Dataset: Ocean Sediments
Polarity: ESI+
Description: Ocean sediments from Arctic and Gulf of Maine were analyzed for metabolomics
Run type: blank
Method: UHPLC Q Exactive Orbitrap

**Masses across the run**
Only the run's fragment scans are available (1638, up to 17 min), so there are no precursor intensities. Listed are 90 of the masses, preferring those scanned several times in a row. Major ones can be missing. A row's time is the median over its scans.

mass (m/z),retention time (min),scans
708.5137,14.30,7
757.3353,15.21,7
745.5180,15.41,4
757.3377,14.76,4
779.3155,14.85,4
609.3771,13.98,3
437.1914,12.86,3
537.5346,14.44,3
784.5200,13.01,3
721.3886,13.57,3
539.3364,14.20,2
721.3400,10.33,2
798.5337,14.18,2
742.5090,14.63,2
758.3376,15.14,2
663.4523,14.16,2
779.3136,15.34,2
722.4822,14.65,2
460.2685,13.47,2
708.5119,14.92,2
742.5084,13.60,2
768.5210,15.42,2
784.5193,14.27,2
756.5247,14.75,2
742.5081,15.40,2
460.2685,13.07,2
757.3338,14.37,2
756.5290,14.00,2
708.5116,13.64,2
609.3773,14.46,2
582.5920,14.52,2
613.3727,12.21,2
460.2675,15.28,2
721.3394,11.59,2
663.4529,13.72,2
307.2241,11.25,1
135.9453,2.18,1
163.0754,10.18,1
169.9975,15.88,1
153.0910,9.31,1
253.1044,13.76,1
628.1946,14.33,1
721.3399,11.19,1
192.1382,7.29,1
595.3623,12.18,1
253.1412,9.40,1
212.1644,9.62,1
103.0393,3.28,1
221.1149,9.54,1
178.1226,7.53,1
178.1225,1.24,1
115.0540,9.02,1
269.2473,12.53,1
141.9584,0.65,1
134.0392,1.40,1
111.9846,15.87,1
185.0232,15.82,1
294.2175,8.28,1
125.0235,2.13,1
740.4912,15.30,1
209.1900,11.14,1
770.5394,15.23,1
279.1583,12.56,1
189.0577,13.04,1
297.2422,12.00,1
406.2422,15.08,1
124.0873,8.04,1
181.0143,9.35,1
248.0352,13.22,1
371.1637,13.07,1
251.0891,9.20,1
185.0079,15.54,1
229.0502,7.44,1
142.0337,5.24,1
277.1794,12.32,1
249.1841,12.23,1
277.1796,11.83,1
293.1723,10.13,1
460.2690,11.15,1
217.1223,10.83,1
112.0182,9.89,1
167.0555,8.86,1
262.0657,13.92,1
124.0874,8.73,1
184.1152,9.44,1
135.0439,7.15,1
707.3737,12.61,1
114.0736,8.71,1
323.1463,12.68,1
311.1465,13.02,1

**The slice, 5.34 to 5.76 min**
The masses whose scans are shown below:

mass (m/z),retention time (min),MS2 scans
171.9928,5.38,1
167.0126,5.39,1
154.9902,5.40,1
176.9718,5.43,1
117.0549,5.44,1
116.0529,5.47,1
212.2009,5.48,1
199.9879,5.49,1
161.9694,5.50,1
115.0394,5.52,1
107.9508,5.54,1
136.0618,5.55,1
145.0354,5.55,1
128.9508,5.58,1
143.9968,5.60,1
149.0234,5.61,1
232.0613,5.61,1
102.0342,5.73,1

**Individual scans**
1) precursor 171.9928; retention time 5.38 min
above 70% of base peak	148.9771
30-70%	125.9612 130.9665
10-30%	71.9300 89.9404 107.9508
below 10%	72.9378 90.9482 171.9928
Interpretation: Likely inorganic or metal-containing ion.

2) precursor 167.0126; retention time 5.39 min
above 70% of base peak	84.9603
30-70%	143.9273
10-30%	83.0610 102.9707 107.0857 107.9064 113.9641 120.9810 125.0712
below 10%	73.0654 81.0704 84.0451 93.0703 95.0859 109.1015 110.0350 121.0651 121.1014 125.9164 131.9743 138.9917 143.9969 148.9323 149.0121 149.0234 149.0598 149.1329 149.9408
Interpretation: Not annotated.

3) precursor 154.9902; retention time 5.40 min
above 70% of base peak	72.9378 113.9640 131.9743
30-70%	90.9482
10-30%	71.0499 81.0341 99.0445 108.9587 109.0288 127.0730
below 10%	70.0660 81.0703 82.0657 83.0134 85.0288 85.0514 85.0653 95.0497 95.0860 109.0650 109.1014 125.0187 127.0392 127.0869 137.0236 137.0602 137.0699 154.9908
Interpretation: Likely inorganic or metal-containing ion.

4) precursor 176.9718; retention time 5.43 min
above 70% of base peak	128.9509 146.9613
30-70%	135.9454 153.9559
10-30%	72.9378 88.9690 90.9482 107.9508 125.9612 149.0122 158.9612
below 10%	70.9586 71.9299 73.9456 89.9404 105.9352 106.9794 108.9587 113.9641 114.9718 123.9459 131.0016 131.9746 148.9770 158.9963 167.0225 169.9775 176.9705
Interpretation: Likely inorganic or metal-containing ion.

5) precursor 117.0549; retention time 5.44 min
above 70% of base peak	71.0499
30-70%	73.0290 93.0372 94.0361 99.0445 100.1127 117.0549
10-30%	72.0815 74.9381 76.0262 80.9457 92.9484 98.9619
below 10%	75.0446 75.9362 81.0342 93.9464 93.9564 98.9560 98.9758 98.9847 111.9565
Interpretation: C5H9O3+; most likely C5H8O3 as [M+H]+. No structure assigned.

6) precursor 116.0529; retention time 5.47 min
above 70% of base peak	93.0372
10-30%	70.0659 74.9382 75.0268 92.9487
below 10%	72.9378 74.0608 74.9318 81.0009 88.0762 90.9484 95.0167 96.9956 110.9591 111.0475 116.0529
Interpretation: Ion formula probably C5H10NS+. The call may need more than this one scan. Some main peaks are unassigned, so the spectrum may be mixed.

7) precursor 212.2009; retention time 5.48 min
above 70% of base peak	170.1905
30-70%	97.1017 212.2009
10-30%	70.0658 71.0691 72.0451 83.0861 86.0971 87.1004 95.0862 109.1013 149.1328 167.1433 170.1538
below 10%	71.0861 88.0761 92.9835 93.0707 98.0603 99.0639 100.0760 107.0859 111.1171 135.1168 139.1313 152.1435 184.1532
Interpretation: C13H26NO+; most likely C13H25NO as [M+H]+. No structure assigned.
Structure candidates for C13H25NO [M+H]+, most likely first:
- N-undec-10-enylacetamide, C=CCCCCCCCCCNC(C)=O 0.13
- other 0.87
Fragment ions:
- 70.0658 C4H8N+
- 71.0861 C5H11+
- 72.0451 C3H6NO+
- 83.0861 C6H11+
- 86.0971 C5H12N+
- 88.0761 C4H10NO+
- 93.0707 C7H9+
- 95.0862 C7H11+
- 97.1017 C7H13+
- 98.0603 C5H8NO+
- 100.0760 C5H10NO+
- 107.0859 C8H11+
- 109.1013 C8H13+
- 111.1171 C8H15+
- 135.1168 C10H15+
- 149.1328 C11H17+
- 152.1435 C10H18N+ loss of C3H8O
- 167.1433 C11H19O+ loss of C2H7N
- 170.1538 C10H20NO+ loss of C3H6
- 170.1905 C11H24N+ loss of C2H2O
- 212.2009 C13H26NO+ precursor

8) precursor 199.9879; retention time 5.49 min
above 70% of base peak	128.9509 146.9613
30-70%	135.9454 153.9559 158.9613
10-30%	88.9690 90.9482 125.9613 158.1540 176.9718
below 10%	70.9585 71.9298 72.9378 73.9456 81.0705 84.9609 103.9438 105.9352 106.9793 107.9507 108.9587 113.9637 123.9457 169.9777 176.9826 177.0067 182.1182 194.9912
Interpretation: Likely inorganic or metal-containing ion.

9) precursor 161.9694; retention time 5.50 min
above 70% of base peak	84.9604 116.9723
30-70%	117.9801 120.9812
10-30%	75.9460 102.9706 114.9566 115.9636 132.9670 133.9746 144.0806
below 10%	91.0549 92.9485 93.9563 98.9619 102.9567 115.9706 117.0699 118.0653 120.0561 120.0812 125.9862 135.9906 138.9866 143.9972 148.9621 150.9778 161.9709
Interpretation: Likely inorganic or metal-containing ion.

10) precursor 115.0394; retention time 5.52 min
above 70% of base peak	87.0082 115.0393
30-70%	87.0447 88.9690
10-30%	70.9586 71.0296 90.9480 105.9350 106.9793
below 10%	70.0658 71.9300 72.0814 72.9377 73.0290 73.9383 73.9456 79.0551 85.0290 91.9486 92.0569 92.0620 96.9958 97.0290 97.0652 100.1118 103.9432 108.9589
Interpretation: Precursor loses CO to 87.0447, C2H4 to 87.0082. Small ions: 97.0290 C5H5O2+, 87.0447 C4H7O2+, 87.0082 C3H3O3+.

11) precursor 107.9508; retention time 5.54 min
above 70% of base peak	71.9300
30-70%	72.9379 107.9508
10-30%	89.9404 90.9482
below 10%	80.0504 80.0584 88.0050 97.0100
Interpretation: Likely inorganic or metal-containing ion.

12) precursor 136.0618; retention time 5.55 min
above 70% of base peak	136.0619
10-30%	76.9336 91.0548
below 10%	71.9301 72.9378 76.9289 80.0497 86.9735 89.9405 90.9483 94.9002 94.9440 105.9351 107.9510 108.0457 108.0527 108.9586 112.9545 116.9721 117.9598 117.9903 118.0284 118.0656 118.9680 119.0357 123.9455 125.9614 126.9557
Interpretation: Ion formula probably C5H6N5+.

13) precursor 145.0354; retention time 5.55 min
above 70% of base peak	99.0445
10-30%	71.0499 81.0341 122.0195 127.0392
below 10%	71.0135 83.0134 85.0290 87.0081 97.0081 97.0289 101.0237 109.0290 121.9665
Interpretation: Unknown.

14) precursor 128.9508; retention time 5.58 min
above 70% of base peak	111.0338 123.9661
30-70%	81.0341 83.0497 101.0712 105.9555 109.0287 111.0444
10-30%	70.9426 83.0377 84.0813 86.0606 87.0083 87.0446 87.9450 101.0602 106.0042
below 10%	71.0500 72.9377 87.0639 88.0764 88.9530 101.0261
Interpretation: Not annotated.

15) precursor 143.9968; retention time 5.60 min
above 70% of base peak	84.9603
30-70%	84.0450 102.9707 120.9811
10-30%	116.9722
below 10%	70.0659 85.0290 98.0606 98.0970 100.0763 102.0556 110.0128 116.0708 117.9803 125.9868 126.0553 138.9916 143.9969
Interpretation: No annotation.

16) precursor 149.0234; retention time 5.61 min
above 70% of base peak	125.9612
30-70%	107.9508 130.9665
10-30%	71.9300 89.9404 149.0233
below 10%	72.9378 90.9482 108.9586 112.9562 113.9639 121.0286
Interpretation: Likely inorganic or metal-containing ion.

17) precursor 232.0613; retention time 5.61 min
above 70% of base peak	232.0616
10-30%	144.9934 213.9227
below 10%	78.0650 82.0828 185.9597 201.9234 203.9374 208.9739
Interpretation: [M+Na]+ of C7H15NO4S: 3[N-Morpholino]propane sulfonic acid, O=S(=O)(O)CCCN1CCOCC1, or an isomer much like it.

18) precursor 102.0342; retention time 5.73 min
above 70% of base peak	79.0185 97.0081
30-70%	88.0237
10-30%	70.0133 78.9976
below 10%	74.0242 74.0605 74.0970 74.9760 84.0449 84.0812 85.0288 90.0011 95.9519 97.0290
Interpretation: Unknown.

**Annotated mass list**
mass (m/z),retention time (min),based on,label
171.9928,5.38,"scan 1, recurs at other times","probably an inorganic or metal-containing ion (perhaps background, or a peak's tail)"
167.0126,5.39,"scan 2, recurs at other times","unlabelled (perhaps background, or a peak's tail)"
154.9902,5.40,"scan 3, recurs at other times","probably an inorganic or metal-containing ion (perhaps background, or a peak's tail)"
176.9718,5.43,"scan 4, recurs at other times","probably an inorganic or metal-containing ion (perhaps background, or a peak's tail)"
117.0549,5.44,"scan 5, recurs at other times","probably C5H8O3 [M+H]+ (perhaps background, or a peak's tail)"
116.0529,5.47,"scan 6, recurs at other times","tentatively C5H10NS+ (the spectrum may be mixed) (perhaps background, or a peak's tail)"
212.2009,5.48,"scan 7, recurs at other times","probably C13H25NO [M+H]+ (perhaps background, or a peak's tail)"
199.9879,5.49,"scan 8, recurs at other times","probably an inorganic or metal-containing ion (perhaps background, or a peak's tail)"
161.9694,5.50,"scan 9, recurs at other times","probably an inorganic or metal-containing ion (perhaps background, or a peak's tail)"
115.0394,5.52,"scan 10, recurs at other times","unlabelled (perhaps background, or a peak's tail)"
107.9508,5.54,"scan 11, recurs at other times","probably an inorganic or metal-containing ion (perhaps background, or a peak's tail)"
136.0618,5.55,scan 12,tentatively C5H6N5+
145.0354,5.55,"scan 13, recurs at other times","unlabelled (perhaps background, or a peak's tail)"
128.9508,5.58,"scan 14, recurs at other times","unlabelled (perhaps background, or a peak's tail)"
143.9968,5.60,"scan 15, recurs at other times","unlabelled (perhaps background, or a peak's tail)"
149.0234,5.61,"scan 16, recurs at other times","probably an inorganic or metal-containing ion (perhaps background, or a peak's tail)"
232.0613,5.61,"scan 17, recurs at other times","likely 3[N-Morpholino]propane sulfonic acid or an isomer, C7H15NO4S [M+Na]+, usually a lab contaminant (perhaps background, or a peak's tail)"
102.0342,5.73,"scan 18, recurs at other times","unlabelled (perhaps background, or a peak's tail)"